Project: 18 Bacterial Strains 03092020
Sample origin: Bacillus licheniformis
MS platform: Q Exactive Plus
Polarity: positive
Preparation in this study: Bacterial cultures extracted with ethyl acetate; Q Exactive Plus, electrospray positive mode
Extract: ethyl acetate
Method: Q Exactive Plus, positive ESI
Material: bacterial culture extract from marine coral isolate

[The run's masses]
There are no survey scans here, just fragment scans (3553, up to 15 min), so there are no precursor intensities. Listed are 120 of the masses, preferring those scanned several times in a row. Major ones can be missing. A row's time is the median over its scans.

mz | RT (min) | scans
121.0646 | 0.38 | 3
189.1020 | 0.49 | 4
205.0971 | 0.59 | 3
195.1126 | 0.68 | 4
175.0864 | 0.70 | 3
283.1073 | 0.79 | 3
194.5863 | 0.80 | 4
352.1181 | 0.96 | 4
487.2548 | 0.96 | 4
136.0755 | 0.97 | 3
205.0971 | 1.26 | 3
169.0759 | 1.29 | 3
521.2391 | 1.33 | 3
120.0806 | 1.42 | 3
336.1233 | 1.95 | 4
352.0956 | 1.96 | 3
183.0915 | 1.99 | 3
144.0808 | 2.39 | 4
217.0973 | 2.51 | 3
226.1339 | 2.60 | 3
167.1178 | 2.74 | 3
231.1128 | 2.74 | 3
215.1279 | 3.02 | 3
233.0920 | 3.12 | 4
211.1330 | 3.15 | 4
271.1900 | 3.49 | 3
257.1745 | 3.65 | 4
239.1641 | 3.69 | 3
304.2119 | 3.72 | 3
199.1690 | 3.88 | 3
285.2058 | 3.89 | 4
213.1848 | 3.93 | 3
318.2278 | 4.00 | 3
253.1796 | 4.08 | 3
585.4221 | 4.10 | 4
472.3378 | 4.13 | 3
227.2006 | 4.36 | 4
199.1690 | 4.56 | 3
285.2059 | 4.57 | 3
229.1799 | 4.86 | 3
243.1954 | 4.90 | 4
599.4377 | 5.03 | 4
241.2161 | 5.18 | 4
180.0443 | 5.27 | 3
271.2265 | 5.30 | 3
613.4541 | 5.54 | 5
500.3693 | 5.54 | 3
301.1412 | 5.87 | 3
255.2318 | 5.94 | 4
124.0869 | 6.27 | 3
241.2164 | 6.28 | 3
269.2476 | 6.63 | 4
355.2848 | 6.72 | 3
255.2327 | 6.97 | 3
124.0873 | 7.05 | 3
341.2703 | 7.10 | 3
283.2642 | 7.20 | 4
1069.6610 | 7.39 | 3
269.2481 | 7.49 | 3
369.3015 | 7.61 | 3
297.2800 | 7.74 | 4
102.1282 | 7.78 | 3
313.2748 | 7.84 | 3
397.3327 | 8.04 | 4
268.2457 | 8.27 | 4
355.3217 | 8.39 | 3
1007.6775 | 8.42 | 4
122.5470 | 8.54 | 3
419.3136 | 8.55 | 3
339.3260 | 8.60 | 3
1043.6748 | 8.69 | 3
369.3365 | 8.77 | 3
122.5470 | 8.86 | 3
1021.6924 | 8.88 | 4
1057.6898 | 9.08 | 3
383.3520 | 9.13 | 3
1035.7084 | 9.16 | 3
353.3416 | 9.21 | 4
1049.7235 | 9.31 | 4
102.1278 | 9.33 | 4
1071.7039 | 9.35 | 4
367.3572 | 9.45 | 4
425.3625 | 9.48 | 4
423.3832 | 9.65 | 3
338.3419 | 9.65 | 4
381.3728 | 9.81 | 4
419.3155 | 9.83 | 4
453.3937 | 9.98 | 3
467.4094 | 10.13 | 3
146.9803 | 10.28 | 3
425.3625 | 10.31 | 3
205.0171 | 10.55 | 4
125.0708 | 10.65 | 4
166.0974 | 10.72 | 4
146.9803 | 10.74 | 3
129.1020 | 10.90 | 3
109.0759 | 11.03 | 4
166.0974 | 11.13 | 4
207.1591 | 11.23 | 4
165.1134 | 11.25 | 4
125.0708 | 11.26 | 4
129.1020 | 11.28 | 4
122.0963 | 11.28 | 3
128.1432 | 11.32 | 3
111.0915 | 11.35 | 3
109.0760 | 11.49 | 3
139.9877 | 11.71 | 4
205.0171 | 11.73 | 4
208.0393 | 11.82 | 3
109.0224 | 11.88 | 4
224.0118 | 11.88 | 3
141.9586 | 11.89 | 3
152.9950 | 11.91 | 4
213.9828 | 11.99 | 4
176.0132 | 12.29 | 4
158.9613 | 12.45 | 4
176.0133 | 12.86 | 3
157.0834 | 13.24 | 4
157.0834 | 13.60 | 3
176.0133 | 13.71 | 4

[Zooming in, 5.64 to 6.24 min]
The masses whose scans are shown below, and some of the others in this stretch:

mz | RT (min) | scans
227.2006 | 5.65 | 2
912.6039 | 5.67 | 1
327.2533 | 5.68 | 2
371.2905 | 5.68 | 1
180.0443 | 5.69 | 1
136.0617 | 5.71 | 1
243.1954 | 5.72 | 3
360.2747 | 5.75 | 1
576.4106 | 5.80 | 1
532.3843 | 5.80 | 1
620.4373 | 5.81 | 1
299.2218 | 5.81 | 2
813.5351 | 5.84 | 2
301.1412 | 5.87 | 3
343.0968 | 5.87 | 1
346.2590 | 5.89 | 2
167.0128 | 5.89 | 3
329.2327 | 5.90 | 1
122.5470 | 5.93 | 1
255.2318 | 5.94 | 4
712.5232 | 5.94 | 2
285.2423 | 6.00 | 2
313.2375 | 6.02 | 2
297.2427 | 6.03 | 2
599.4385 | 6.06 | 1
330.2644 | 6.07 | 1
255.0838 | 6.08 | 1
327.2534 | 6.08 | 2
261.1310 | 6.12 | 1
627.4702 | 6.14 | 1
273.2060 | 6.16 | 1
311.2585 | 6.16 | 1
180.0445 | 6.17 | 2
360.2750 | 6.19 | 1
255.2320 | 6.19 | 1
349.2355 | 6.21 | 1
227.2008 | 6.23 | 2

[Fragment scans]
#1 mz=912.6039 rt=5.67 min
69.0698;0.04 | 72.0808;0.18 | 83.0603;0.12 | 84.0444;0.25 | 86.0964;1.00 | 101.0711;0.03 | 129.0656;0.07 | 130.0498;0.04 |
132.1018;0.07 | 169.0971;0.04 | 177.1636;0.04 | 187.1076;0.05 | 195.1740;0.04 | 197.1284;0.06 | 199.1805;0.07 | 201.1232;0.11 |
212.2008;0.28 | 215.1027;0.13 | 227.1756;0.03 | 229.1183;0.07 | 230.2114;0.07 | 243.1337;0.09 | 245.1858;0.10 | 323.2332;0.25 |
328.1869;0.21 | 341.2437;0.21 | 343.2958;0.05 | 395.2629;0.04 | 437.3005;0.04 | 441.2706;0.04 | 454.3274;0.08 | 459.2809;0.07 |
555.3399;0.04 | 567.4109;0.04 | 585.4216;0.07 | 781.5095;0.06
Small ions: 132.1018 C6H14NO2+, 86.0964 C5H12N+, 84.0444 C4H6NO+, 83.0603 C4H7N2+, 72.0808 C4H10N+. Often a marker: 86.0964 (leucine or isoleucine immonium), 84.0444 (glutamate or glutamine fragment); isomers are possible.

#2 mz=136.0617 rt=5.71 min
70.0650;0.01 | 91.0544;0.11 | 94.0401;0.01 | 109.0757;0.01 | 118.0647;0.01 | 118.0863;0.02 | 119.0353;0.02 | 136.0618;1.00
Mass differences fit NH3 to 119.0353. Peaks explained: 119.0353 C5H3N4+, 94.0401 C4H4N3+. Composition C5H6N5+; not identified further.

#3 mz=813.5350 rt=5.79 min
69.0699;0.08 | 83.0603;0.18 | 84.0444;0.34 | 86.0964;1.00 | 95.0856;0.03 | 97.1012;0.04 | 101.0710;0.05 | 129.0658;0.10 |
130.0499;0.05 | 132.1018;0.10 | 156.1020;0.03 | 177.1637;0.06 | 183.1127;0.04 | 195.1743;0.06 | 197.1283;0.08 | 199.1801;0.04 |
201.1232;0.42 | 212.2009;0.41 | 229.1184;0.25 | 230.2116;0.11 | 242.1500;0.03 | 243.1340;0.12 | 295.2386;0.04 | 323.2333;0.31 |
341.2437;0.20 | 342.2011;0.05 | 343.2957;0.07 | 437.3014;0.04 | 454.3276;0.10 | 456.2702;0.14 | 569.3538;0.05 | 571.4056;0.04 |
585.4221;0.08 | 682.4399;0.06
Small ions: 132.1018 C6H14NO2+, 129.0658 C5H9N2O2+, 86.0964 C5H12N+, 84.0444 C4H6NO+, 83.0603 C4H7N2+. Often a marker: 86.0964 (leucine or isoleucine immonium), 84.0444 (glutamate or glutamine fragment); isomers are possible.

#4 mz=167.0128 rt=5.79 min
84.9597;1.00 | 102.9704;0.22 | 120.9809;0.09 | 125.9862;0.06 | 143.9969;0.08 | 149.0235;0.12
Reads as inorganic or metal-containing ion. A better scan would help confirm this. (p = 0.78)

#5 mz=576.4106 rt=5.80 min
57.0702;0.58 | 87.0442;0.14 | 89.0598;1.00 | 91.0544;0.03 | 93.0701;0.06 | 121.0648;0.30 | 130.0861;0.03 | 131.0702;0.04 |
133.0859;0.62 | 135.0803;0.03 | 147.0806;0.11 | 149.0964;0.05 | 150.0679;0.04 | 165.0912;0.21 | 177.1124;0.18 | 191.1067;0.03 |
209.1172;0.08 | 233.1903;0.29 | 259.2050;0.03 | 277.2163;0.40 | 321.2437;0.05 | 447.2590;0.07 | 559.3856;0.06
Assigned ions: 277.2163 C18H29O2+, 133.0859 C6H13O3+, 89.0598 C4H9O2+, 57.0702 C4H9+. Tentatively Anapoe-X-114, CC(C)(C)CC(C)(C)c1ccc(OCCOCCOCCOCCOCCOCCOCCOCCO)cc1 (C30H54O9, [M+NH4]+). (p = 0.54).
Candidates for C30H54O9 [M+NH4]+, with the chance of each: Anapoe-X-114, CC(C)(C)CC(C)(C)c1ccc(OCCOCCOCCOCCOCCOCCOCCOCCO)cc1, p=0.54 | CCCCCCCCc1ccc(OCCOCCOCCOCCOCCOCCOCCOCCO)cc1, p=0.11 | not listed, p=0.35

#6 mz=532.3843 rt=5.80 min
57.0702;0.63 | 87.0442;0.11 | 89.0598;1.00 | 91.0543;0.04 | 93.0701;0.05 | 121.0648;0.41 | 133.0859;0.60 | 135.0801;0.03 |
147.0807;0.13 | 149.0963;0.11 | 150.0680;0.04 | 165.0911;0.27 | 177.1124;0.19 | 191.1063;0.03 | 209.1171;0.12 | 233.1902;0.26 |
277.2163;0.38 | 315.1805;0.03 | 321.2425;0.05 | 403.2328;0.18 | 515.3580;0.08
Assigned ions: 403.2328 C20H35O8+, 277.2163 C18H29O2+, 233.1902 C16H25O+, 165.0911 C10H13O2+, 121.0648 C8H9O+, 57.0702 C4H9+. Likely CC(C)(C)CC(C)(C)c1ccc(OCCOCCOCCOCCOCCOCCOCCO)cc1 (C28H50O8, [M+NH4]+). (p = 0.77). Likely class: Benzene and substituted derivatives.
Candidates for C28H50O8 [M+NH4]+, with the chance of each: CC(C)(C)CC(C)(C)c1ccc(OCCOCCOCCOCCOCCOCCOCCO)cc1, p=0.77 | not listed, p=0.23

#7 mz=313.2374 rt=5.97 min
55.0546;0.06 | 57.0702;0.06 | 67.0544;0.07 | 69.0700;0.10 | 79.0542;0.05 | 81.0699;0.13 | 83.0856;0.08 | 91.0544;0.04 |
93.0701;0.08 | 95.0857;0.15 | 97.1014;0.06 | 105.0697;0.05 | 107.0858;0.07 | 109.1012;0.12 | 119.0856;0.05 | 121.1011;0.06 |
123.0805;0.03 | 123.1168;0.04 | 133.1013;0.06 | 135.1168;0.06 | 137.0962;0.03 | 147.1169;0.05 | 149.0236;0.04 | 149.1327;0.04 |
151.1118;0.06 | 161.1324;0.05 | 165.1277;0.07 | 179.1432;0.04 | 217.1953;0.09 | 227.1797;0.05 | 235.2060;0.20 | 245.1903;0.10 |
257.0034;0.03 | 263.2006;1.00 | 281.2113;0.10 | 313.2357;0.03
Fragments: 263.2006 C17H27O2+, 235.2060 C16H27O+. A weak lead: FA 17:2;O2 methyl ester, C18H32O4, [M+H]+. (p = 0.53)

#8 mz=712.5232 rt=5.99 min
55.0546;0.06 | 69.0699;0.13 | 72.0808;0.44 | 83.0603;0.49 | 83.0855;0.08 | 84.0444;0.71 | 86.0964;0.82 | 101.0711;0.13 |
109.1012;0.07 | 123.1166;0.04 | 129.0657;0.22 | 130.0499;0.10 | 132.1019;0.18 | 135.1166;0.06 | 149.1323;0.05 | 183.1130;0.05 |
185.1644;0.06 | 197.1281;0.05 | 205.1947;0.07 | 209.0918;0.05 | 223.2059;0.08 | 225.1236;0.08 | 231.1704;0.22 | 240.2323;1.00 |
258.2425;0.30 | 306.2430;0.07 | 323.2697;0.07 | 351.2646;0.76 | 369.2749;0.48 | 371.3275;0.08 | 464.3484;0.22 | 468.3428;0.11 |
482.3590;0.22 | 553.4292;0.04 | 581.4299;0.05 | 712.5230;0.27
Small ions: 129.0657 C5H9N2O2+, 86.0964 C5H12N+, 84.0444 C4H6NO+, 83.0603 C4H7N2+, 72.0808 C4H10N+. Often a marker: 86.0964 (leucine or isoleucine immonium), 84.0444 (glutamate or glutamine fragment); isomers are possible. Formula candidates: C37H70N5O8+, score 0.29.

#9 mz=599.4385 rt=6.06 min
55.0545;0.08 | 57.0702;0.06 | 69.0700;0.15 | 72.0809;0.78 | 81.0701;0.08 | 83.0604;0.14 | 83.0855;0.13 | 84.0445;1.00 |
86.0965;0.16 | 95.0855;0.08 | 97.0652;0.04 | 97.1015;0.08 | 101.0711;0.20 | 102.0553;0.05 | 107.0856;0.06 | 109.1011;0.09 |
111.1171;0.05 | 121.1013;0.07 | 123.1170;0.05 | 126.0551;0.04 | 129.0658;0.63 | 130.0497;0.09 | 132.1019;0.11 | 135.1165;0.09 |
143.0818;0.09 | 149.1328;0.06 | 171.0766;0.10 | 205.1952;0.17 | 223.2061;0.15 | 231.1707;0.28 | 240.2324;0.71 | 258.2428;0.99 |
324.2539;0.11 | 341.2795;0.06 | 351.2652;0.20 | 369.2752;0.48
Assigned product ions: 258.2428 C15H32NO2+, 84.0445 C4H6NO+, 72.0809 C4H10N+. Ion formula probably C31H59N4O7+. (p = 0.55)

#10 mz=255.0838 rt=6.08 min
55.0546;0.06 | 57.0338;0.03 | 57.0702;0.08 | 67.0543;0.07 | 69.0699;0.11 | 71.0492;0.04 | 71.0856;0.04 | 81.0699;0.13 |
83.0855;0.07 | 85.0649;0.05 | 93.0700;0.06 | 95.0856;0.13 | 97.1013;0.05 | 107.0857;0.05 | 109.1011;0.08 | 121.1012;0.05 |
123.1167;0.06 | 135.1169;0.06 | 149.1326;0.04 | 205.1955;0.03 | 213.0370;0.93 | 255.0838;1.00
Mass differences fit C3H6 to 213.0370. Ion formula probably C10H16NaO6+. This spectrum alone may not be enough to confirm it. (p = 0.60)

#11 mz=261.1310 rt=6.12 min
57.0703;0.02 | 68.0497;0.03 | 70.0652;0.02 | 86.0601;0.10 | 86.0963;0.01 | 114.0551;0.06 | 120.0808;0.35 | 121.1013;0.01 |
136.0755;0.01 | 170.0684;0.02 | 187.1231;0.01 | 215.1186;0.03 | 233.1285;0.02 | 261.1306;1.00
Small ions: 120.0808 C8H10N+, 114.0551 C5H8NO2+, 86.0601 C4H8NO+, 70.0652 C4H8N+, 68.0497 C4H6N+. Often a marker: 120.0808 (phenylalanine immonium); isomers are possible.

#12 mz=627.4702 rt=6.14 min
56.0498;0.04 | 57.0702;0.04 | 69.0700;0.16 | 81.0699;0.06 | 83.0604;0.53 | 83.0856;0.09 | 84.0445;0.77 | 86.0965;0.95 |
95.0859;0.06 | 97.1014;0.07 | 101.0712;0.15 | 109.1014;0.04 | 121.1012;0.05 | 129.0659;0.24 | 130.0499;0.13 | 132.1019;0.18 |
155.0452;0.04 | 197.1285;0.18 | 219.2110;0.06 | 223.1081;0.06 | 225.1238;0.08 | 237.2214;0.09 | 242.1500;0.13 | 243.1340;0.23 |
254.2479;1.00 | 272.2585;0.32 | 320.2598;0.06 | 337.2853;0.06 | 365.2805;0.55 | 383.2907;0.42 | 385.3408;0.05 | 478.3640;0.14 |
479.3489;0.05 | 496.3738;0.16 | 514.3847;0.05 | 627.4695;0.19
Small ions: 132.1019 C6H14NO2+, 129.0659 C5H9N2O2+, 86.0965 C5H12N+, 84.0445 C4H6NO+, 83.0604 C4H7N2+. Often a marker: 86.0965 (leucine or isoleucine immonium), 84.0445 (glutamate or glutamine fragment); isomers are possible.

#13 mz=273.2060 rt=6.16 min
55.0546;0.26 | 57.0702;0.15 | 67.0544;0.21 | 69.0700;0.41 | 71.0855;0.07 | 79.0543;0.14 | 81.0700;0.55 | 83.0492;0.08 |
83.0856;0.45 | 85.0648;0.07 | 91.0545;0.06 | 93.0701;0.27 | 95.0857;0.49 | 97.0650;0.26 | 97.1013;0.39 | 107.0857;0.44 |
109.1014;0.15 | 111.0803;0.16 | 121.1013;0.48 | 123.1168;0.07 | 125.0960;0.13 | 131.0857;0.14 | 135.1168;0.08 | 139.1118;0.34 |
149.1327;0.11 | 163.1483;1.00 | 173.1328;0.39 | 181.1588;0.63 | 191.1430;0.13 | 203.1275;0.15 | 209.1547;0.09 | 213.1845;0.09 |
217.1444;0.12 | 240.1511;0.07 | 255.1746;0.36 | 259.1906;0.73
Mass differences fit C4H8 to 217.1444. Peaks explained: 259.1906 C14H27O4+, 163.1483 C12H19+. Ion C15H29O4+, likely [M+H]+ of C15H28O4; structure open. (p = 0.97). Likely class: Fatty Acyls.
Candidates for C15H28O4 [M+H]+, with the chance of each: Dimethyl brassylate, COC(=O)CCCCCCCCCCCC(=O)OC, p=0.15 | not listed, p=0.85

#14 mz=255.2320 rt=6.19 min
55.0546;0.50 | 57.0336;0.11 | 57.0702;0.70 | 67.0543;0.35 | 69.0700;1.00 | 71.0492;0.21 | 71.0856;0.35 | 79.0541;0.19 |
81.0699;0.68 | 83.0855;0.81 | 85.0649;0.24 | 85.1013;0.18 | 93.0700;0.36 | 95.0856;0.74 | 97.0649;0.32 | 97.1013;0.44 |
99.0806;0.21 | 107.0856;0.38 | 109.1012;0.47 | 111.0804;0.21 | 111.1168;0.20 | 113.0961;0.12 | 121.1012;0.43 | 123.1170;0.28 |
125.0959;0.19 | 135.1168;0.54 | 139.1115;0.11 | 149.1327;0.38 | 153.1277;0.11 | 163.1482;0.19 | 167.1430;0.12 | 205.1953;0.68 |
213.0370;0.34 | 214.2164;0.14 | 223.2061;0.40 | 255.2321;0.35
Assigned product ions: 95.0856 C7H11+, 83.0855 C6H11+, 69.0700 C5H9+. Composition C16H31O2+; not identified further. (p = 1.00) Likely class: Fatty Acyls.

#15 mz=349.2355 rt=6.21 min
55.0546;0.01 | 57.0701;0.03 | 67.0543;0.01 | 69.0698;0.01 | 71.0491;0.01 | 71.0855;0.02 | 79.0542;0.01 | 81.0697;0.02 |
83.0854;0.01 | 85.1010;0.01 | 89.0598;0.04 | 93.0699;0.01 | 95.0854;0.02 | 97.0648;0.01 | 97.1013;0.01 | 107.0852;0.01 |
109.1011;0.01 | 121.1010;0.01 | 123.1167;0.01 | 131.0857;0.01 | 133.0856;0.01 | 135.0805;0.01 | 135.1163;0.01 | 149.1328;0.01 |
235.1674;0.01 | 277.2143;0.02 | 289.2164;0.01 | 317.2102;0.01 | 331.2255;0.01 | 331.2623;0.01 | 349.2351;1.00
Mass differences fit H2O to 331.2255, CH4O to 317.2102. Ion formula probably C19H34NaO4+. Another ion of the same compound would help confirm this. (p = 0.68)

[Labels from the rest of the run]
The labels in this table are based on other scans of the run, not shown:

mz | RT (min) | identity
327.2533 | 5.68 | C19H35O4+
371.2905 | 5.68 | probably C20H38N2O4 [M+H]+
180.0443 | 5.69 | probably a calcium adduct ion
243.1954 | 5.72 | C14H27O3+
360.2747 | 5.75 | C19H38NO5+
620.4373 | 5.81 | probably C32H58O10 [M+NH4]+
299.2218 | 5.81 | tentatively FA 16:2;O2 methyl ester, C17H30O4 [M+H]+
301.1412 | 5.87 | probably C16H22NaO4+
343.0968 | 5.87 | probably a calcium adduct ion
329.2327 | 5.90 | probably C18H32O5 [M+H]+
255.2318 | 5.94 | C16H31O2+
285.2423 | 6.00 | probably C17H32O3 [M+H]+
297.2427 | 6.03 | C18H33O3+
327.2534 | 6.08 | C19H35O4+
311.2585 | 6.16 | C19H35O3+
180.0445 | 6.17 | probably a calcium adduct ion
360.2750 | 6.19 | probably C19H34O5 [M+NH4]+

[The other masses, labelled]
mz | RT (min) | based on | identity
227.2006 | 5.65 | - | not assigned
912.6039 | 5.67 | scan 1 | not assigned
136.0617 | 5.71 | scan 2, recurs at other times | probably C5H6N5+ (perhaps background, or a peak's tail)
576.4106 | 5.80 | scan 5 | tentatively Anapoe-X-114, C30H54O9 [M+NH4]+, usually a lab contaminant
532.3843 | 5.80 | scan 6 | likely CC(C)(C)CC(C)(C)c1ccc(OCCOCCOCCOCCOCCOCCOCCO)cc1, C28H50O8 [M+NH4]+, usually a lab contaminant
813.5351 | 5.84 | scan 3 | not assigned
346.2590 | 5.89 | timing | probably [M+NH4]+ of the molecule that gives 329.2327 (C18H32O5)
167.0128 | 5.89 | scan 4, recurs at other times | probably an inorganic or metal-containing ion (perhaps background, or a peak's tail)
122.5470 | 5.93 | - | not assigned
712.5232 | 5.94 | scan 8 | not assigned
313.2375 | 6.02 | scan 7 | tentatively FA 17:2;O2 methyl ester, C18H32O4 [M+H]+
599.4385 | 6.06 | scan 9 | tentatively C31H59N4O7+
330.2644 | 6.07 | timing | probably [M+NH4]+ of the molecule that gives 313.2375 (tentatively FA 17:2;O2 methyl ester)
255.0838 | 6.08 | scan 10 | tentatively C10H16NaO6+
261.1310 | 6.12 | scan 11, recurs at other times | not assigned (perhaps background, or a peak's tail)
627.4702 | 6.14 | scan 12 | not assigned
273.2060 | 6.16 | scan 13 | probably C15H28O4 [M+H]+
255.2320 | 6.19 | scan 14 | C16H31O2+
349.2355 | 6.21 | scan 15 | tentatively C19H34NaO4+
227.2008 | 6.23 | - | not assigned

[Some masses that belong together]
- At 5.90 min, 2 masses probably come from one molecule, C18H32O5: 329.2327 [M+H]+ and 346.2590 [M+NH4]+.
- At 6.02 min, 2 masses probably come from one molecule, tentatively FA 17:2;O2 methyl ester (C18H32O4): 313.2375 [M+H]+ and 330.2644 [M+NH4]+.